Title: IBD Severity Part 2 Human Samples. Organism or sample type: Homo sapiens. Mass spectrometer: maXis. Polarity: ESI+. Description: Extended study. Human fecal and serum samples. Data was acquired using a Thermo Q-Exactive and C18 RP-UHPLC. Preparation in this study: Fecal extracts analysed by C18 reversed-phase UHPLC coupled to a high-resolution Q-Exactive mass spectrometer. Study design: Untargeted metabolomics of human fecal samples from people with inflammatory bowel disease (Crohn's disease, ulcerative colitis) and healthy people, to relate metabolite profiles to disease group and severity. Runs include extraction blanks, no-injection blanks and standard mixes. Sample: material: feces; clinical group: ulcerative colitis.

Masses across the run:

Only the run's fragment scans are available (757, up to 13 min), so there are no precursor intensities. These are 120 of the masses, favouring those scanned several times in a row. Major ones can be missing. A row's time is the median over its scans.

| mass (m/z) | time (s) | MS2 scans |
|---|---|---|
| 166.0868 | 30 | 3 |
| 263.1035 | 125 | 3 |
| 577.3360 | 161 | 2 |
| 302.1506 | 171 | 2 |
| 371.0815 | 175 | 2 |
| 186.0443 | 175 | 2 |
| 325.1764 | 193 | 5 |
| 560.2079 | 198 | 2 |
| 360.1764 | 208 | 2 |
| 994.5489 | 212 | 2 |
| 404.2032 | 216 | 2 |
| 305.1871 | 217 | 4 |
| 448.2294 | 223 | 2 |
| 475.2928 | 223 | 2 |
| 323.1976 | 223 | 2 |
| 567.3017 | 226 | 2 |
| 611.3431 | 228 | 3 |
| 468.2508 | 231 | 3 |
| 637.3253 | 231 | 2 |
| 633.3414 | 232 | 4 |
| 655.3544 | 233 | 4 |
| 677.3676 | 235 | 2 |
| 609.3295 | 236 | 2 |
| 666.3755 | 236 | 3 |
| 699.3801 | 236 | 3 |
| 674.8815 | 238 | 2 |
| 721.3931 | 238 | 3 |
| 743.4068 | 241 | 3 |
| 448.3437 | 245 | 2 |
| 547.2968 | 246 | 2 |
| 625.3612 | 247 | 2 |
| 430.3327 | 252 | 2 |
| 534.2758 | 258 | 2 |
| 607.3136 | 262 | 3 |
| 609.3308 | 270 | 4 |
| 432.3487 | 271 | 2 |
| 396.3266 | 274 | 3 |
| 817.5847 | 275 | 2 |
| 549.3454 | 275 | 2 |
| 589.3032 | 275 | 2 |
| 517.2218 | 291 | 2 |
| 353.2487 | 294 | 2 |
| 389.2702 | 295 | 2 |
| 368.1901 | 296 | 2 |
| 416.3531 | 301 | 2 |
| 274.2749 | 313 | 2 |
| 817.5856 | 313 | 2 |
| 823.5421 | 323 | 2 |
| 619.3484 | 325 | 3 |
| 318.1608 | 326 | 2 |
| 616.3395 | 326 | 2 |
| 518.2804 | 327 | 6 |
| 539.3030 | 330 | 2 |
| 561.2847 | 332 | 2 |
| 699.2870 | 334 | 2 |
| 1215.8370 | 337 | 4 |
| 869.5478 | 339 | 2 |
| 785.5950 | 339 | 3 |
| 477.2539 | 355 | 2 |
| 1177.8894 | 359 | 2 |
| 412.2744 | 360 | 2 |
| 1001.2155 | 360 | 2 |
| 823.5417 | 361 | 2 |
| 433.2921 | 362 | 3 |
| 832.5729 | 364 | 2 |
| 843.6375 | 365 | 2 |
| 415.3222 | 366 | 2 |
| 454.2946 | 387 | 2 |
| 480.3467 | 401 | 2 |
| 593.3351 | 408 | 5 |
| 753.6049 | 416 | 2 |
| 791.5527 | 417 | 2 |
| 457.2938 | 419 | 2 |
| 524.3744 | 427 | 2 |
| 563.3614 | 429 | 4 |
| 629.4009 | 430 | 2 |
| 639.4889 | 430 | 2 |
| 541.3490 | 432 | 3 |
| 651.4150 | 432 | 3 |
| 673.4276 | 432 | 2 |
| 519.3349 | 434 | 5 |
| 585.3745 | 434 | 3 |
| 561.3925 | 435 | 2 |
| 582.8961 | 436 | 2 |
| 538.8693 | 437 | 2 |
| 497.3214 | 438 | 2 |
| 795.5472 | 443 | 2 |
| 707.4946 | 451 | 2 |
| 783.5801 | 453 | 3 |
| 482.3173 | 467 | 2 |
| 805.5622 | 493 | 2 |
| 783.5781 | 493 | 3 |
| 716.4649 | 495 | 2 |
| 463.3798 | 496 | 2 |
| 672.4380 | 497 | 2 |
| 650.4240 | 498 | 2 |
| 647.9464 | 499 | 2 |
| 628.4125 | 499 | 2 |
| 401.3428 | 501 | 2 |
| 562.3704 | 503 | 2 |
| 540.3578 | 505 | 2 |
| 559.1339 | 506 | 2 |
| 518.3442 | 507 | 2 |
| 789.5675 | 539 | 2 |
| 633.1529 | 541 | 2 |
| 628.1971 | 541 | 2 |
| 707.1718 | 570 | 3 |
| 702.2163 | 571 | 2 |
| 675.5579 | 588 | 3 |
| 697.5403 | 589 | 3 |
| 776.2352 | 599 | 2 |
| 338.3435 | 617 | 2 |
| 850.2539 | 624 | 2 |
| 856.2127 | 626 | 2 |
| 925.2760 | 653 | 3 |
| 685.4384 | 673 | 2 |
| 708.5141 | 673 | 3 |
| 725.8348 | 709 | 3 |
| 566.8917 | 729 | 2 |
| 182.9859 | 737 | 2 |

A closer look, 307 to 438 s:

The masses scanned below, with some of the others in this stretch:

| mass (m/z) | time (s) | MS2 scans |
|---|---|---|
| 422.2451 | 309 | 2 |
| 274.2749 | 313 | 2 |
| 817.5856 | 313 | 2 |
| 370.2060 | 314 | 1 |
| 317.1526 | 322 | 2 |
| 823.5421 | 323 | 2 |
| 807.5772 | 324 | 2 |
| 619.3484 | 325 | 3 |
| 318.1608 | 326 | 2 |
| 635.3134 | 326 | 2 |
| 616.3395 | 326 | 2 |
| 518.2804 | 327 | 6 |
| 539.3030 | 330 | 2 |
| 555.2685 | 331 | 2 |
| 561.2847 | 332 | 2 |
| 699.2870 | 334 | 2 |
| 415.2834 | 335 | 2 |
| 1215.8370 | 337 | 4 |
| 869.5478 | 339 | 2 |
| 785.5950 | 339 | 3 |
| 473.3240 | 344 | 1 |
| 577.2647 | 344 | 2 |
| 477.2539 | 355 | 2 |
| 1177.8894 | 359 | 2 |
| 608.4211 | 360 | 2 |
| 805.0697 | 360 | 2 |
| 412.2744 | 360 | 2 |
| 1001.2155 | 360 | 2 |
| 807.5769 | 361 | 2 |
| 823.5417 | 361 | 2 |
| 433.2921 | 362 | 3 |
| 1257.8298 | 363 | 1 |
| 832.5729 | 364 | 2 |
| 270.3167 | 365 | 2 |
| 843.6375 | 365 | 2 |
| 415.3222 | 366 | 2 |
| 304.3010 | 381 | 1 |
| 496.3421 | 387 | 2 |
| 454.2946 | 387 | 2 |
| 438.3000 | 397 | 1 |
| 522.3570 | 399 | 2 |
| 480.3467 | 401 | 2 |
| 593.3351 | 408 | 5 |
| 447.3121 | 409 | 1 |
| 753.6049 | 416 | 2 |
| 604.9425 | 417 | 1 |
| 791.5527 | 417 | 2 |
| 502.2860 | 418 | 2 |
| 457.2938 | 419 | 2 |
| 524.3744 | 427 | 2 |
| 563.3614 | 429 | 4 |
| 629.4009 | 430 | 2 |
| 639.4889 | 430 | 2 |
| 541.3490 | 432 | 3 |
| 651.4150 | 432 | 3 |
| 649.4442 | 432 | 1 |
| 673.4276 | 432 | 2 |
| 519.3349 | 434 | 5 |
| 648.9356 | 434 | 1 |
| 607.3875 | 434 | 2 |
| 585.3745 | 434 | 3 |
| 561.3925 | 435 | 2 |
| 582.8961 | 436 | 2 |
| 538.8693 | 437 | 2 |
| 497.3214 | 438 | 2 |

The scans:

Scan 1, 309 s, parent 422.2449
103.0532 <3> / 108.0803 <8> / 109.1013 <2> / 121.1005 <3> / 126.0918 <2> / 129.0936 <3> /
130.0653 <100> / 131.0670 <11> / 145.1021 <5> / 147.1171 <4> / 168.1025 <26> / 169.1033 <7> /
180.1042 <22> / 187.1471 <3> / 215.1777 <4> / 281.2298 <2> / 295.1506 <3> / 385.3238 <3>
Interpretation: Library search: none. No formula scored well. Fragments with one fitting formula: 130.0653 C9H8N+, 108.0803 C7H10N+. Possible markers: 130.0653 (indole methylene).

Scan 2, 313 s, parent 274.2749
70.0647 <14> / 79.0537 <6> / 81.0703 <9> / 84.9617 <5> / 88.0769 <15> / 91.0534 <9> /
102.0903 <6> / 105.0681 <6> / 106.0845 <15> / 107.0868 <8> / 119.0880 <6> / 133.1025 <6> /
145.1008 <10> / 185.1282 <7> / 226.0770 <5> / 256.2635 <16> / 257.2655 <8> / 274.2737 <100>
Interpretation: Ion C16H36NO2+, likely [M+H]+ of C16H35NO2; structure open.

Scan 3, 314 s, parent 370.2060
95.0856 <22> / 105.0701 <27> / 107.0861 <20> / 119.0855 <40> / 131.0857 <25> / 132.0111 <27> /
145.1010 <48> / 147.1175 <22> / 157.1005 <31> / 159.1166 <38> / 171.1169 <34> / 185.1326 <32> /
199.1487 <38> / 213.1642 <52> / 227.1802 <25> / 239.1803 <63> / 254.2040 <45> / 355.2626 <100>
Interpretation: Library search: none. No formula scored well. Fragments with one fitting formula: 171.1169 C13H15+, 159.1166 C12H15+, 145.1010 C11H13+, 131.0857 C10H11+, 119.0855 C9H11+, 105.0701 C8H9+, 95.0856 C7H11+.

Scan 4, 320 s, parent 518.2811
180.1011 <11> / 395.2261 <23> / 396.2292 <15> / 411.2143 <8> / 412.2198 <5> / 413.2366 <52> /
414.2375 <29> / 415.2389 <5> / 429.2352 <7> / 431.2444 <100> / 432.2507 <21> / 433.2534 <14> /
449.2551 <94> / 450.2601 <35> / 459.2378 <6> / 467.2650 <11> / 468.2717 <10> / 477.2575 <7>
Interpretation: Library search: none. No formula scored well.

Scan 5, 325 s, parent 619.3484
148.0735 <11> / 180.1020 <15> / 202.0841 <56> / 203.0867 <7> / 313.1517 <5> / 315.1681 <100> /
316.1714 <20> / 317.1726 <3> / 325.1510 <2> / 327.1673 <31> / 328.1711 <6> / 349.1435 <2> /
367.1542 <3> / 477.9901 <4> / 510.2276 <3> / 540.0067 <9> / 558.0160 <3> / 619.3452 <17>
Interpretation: Likely Stercobilinogen, CCC1C(=O)NC(Cc2[nH]c(Cc3[nH]c(CC4NC(=O)C(C)C4CC)c(C)c3CCC(=O)O)c(CCC(=O)O)c2C)C1C (C33H48N4O6, [M+Na]+).
Peak assignments:
  619.3452 C33H48N4NaO6+ (precursor)
  315.1681 C16H24N2NaO3+
  202.0841 C10H13NNaO2+
  180.1020 C10H14NO2+
  148.0735 C7H11NNaO+
Possible structures for C33H48N4O6 [M+Na]+ (probability):
  Stercobilinogen, CCC1C(=O)NC(Cc2[nH]c(Cc3[nH]c(CC4NC(=O)C(C)C4CC)c(C)c3CCC(=O)O)c(CCC(=O)O)c2C)C1C 0.71
  something else 0.29

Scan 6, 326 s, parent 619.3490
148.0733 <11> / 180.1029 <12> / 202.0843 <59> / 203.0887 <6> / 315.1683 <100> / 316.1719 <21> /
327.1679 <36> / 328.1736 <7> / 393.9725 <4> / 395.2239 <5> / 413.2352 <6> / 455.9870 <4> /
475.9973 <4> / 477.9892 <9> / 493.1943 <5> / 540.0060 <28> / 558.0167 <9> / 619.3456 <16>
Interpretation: Likely Stercobilinogen, CCC1C(=O)NC(Cc2[nH]c(Cc3[nH]c(CC4NC(=O)C(C)C4CC)c(C)c3CCC(=O)O)c(CCC(=O)O)c2C)C1C (C33H48N4O6, [M+Na]+).
Peak assignments:
  619.3456 C33H48N4NaO6+ (precursor)
  327.1679 C17H24N2NaO3+
  315.1683 C16H24N2NaO3+
  202.0843 C10H13NNaO2+
  180.1029 C10H14NO2+
  148.0733 C7H11NNaO+
Possible structures for C33H48N4O6 [M+Na]+ (probability):
  Stercobilinogen, CCC1C(=O)NC(Cc2[nH]c(Cc3[nH]c(CC4NC(=O)C(C)C4CC)c(C)c3CCC(=O)O)c(CCC(=O)O)c2C)C1C 0.71
  something else 0.29

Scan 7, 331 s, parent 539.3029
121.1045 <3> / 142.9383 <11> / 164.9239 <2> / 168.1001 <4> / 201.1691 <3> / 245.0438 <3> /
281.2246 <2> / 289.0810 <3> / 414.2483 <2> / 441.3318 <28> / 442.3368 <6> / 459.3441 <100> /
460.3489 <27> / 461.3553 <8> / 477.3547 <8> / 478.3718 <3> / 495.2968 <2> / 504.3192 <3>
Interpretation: Ion C27H48NaO7S+, likely [M+Na]+ of C27H48O7S; structure open. Another ion of the same compound would help confirm this.
Peak assignments:
  459.3441 C27H48NaO4+

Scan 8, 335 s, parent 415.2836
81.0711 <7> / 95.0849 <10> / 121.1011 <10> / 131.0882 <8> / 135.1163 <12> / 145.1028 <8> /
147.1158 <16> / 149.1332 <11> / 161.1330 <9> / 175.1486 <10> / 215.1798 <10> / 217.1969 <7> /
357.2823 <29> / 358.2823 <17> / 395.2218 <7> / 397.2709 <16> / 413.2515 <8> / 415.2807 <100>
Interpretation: Ion formula C24H40NaO4+; adduct and structure open.

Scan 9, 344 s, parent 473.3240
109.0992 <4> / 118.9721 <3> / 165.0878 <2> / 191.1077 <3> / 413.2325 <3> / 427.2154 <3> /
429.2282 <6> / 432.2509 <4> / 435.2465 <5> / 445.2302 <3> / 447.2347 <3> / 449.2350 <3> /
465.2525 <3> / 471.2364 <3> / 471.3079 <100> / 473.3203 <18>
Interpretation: Best ion formula, uncertain: C27H46NaO5+.

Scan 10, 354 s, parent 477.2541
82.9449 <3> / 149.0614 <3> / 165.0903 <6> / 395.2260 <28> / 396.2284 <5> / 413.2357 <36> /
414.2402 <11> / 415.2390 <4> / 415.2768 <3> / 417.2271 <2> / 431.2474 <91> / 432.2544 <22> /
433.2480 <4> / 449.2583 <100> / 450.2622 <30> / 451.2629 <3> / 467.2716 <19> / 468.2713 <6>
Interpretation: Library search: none. No formula scored well. Mass differences fit CO to 449.2583, CH2O2 to 431.2474, CH2O2 + H2O to 413.2357.

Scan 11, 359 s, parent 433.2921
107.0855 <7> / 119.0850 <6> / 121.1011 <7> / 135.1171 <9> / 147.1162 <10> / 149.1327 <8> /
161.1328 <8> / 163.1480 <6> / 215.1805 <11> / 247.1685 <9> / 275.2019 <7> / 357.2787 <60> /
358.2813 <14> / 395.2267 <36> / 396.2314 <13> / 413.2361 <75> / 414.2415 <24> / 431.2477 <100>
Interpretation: Best ion formula, uncertain: C24H42NaO5+. Another ion of the same compound would help confirm this. Much of the strong signal is not assigned to this ion.

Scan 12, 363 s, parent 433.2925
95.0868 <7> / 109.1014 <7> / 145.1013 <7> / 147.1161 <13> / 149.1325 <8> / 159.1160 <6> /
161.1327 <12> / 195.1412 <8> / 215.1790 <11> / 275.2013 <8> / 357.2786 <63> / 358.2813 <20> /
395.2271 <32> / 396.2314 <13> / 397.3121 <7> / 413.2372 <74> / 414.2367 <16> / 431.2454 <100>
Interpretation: Best ion formula, uncertain: C24H42NaO5+. Another ion of the same compound would help confirm this. Much of the strong signal is not assigned to this ion.

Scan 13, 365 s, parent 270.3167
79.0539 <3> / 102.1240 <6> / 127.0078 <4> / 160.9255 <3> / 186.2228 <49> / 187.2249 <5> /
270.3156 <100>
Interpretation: Ion formula C18H40N+; adduct and structure open. A better scan would help confirm this.

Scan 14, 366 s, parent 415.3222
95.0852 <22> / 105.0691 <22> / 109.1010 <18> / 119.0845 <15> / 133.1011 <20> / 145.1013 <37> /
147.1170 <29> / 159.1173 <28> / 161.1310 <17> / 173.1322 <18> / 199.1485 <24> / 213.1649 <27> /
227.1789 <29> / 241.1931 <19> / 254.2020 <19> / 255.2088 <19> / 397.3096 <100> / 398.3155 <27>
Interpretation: Ion formula C27H43O3+; adduct and structure open. Class: Steroids and steroid derivatives.
Peak assignments:
  397.3096 C27H41O2+
  254.2020 C19H26+•
  227.1789 C17H23+
  199.1485 C15H19+
  173.1322 C13H17+
  159.1173 C12H15+
  147.1170 C11H15+
  145.1013 C11H13+
  133.1011 C10H13+
  119.0845 C9H11+
  109.1010 C8H13+
  105.0691 C8H9+
  95.0852 C7H11+

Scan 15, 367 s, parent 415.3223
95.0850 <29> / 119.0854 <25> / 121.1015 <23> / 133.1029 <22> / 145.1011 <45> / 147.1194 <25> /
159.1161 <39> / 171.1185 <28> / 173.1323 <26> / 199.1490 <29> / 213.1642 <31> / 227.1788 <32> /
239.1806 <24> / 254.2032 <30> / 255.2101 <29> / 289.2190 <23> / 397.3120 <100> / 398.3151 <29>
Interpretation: Ion formula C27H43O3+; adduct and structure open.
Peak assignments:
  255.2101 C19H27+
  254.2032 C19H26+•
  227.1788 C17H23+
  213.1642 C16H21+
  199.1490 C15H19+
  173.1323 C13H17+
  159.1161 C12H15+
  145.1011 C11H13+
  121.1015 C9H13+
  119.0854 C9H11+
  95.0850 C7H11+

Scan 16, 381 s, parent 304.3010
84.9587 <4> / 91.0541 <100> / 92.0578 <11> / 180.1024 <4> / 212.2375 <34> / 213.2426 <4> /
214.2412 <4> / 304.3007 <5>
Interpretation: Benzododecinium, CCCCCCCCCCCC[N+](C)(C)Cc1ccccc1 or a close isomer (C21H38N, [M]+). Class: Benzene and substituted derivatives.
Peak assignments:
  304.3007 C21H38N+ (precursor)
  212.2375 C14H30N+
  91.0541 C7H7+

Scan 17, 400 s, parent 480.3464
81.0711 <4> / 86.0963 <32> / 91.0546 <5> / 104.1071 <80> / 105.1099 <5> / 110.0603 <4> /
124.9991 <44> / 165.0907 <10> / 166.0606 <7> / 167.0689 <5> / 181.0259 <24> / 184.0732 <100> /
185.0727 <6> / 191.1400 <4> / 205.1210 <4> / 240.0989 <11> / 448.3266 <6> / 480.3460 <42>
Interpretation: Ion C24H51NO6P+, likely [M+H]+ of C24H50NO6P; structure open.
Peak assignments:
  480.3460 C24H51NO6P+ (precursor)
  240.0989 C8H19NO5P+
  184.0732 C5H15NO4P+
  181.0259 C5H10O5P+
  165.0907 C10H13O2+
  124.9991 C2H6O4P+
  110.0603 C6H8NO+
  104.1071 C5H14NO+
  91.0546 C7H7+
  86.0963 C5H12N+

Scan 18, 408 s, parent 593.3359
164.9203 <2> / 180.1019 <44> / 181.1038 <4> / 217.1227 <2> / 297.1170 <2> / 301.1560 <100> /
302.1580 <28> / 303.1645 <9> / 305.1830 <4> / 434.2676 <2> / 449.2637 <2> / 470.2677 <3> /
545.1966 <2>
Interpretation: Ion C33H45N4O6+, likely [M+H]+ of C33H44N4O6; structure open.

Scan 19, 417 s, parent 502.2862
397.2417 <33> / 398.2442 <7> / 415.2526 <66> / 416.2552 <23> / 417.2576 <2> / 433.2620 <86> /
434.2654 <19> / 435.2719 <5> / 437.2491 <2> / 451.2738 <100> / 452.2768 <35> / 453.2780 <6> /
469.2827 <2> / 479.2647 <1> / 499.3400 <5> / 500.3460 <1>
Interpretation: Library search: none. Tentative formulas, best first: C25H44NO7S+, score 0.12.

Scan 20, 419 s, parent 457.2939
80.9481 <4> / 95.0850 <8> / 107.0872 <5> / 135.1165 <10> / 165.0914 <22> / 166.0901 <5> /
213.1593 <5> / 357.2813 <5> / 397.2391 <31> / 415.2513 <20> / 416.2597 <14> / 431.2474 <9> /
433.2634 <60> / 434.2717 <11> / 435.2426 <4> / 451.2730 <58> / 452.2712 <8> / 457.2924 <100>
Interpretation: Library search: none. No formula scored well. Fragments with one fitting formula: 165.0914 C10H13O2+, 135.1165 C10H15+, 95.0850 C7H11+.

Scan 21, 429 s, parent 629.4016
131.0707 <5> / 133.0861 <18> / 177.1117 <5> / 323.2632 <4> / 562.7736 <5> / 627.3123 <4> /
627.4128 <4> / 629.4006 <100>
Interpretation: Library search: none. No formula scored well. Fragments with one fitting formula: 133.0861 C6H13O3+, 131.0707 C6H11O3+. Possible markers: 133.0861 (polyethylene glycol unit).

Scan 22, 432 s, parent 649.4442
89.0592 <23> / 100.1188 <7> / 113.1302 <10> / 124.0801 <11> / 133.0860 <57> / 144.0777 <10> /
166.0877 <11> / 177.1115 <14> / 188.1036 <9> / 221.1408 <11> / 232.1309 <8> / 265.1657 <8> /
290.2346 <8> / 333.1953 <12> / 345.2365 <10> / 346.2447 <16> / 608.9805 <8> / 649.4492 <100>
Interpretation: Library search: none. No formula scored well. Fragments with one fitting formula: 133.0860 C6H13O3+, 89.0592 C4H9O2+. Possible markers: 133.0860 (polyethylene glycol unit), 89.0592 (polyethylene glycol unit).

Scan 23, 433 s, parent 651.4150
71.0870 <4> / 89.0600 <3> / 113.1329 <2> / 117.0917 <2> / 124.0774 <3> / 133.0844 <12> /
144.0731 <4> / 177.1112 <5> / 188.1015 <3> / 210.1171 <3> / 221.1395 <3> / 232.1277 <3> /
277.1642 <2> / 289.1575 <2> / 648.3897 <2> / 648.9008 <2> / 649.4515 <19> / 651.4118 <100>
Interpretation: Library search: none. No formula scored well. Fragments with one fitting formula: 113.1329 C8H17+, 89.0600 C4H9O2+. Possible markers: 89.0600 (polyethylene glycol unit).

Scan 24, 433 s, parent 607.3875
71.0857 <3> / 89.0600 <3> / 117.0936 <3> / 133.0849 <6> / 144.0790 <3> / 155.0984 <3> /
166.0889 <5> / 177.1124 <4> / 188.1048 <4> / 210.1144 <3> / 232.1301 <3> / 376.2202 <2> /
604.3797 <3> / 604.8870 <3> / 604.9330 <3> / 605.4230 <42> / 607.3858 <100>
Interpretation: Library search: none. No formula scored well. Fragments with one fitting formula: 89.0600 C4H9O2+, 71.0857 C5H11+.

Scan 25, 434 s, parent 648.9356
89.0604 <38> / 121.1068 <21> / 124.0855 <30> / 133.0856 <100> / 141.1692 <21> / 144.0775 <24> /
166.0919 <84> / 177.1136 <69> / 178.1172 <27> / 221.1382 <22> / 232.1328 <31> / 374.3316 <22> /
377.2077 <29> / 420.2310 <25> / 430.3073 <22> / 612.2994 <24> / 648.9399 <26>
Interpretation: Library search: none. No formula scored well. Fragments with one fitting formula: 133.0856 C6H13O3+. Possible markers: 133.0856 (polyethylene glycol unit).

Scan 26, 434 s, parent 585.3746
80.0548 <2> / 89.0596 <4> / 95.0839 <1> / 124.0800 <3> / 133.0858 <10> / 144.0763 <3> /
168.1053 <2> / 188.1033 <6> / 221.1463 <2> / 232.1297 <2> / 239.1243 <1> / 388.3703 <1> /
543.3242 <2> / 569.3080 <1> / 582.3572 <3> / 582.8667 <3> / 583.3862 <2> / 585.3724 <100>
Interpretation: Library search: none. No formula scored well. Mass differences fit C3H6 to 543.3242. Fragments with one fitting formula: 144.0763 C5H10N3O2+, 133.0858 C6H13O3+, 89.0596 C4H9O2+. Possible markers: 133.0858 (polyethylene glycol unit), 89.0596 (polyethylene glycol unit).

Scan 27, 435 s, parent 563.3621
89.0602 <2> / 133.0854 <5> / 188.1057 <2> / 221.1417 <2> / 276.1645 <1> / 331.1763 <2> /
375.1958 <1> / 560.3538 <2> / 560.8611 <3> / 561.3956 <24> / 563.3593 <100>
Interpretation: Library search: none. No formula scored well. Fragments with one fitting formula: 133.0854 C6H13O3+, 89.0602 C4H9O2+. Possible markers: 133.0854 (polyethylene glycol unit).

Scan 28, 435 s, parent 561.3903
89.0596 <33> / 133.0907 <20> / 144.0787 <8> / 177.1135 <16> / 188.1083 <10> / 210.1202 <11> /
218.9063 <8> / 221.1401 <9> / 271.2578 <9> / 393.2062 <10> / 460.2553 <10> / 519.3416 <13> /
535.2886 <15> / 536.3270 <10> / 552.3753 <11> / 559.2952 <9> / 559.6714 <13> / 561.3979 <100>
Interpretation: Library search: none. No formula scored well. Mass differences fit C3H6 to 519.3416. Fragments with one fitting formula: 89.0596 C4H9O2+. Possible markers: 89.0596 (polyethylene glycol unit).

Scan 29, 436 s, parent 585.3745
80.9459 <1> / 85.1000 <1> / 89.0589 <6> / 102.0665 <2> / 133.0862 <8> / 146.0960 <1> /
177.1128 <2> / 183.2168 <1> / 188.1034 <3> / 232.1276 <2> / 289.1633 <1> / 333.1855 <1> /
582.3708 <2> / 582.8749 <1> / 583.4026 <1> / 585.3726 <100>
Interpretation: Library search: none. No formula scored well. Fragments with one fitting formula: 146.0960 C10H12N+, 133.0862 C6H13O3+, 102.0665 C3H8N3O+. Possible markers: 133.0862 (polyethylene glycol unit).

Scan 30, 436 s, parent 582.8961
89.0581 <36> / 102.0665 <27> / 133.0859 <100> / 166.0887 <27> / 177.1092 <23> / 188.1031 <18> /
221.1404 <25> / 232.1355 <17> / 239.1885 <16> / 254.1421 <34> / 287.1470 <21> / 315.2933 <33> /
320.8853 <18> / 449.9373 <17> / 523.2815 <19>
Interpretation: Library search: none. No formula scored well. Fragments with one fitting formula: 133.0859 C6H13O3+, 102.0665 C3H8N3O+. Possible markers: 133.0859 (polyethylene glycol unit).

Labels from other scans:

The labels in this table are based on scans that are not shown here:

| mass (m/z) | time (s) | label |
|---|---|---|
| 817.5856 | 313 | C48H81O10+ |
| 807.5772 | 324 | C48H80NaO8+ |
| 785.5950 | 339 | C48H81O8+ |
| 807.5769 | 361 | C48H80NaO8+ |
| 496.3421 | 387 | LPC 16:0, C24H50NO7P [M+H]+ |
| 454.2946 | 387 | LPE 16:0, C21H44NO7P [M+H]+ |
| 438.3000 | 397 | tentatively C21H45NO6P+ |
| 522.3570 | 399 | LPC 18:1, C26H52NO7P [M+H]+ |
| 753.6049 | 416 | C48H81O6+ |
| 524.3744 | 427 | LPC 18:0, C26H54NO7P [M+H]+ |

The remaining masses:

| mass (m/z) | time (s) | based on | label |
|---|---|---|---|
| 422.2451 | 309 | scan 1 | unassigned |
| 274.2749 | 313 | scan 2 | probably C16H35NO2 [M+H]+ |
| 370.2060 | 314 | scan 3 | unassigned |
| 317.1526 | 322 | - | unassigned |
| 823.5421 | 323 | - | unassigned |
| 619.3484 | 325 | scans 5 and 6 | likely Stercobilinogen, C33H48N4O6 [M+Na]+ |
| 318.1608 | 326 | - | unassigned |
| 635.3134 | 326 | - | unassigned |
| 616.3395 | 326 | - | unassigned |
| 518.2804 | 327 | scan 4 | unassigned |
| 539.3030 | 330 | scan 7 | probably C27H48O7S [M+Na]+ |
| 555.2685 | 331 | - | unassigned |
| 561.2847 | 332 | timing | probably [M+2Na-H]+ of the molecule that gives 539.3030 (C27H48O7S) |
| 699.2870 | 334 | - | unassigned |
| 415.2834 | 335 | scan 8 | probably C24H40NaO4+ |
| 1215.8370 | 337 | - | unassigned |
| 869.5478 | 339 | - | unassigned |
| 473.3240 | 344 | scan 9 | tentatively C27H46NaO5+ |
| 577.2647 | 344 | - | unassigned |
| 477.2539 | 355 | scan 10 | unassigned |
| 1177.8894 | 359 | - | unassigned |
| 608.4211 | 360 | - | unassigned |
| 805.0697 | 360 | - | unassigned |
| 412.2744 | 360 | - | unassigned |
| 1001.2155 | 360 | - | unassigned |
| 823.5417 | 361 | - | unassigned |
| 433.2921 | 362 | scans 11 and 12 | tentatively C24H42NaO5+ (the spectrum may be mixed) |
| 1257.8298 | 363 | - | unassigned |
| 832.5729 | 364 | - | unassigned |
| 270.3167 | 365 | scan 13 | probably C18H40N+ |
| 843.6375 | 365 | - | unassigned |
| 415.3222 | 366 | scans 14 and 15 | C27H43O3+ |
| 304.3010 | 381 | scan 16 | Benzododecinium or an isomer, C21H38N [M]+, usually a lab contaminant |
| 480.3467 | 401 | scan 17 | probably C24H50NO6P [M+H]+ |
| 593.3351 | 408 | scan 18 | probably C33H44N4O6 [M+H]+ |
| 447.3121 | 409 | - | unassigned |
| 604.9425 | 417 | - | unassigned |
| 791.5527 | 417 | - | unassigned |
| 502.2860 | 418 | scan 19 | unassigned |
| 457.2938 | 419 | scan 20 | unassigned |
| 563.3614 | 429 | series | probably a PEG-type polymer or detergent, one of a series 44.026 Da apart in neutral mass |
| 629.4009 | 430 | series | probably a PEG-type polymer or detergent, one of a series 44.026 Da apart in neutral mass |
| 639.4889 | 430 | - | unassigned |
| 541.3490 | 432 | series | probably a PEG-type polymer or detergent, one of a series 44.026 Da apart in neutral mass |
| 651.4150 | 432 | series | probably a PEG-type polymer or detergent, one of a series 44.026 Da apart in neutral mass |
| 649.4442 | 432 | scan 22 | unassigned |
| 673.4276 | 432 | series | probably a PEG-type polymer or detergent, one of a series 44.026 Da apart in neutral mass |
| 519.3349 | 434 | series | probably a PEG-type polymer or detergent, one of a series 44.026 Da apart in neutral mass |
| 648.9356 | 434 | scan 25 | unassigned |
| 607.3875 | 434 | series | probably a PEG-type polymer or detergent, one of a series 44.026 Da apart in neutral mass |
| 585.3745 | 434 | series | probably a PEG-type polymer or detergent, one of a series 44.026 Da apart in neutral mass |
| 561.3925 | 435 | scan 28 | unassigned |
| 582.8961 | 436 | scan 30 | unassigned |
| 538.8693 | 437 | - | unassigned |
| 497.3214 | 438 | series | probably a PEG-type polymer or detergent, one of a series 44.026 Da apart in neutral mass |

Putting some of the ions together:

- At 330 s, 2 masses probably come from one molecule, C27H48O7S: 539.3030 [M+Na]+ and 561.2847 [M+2Na-H]+.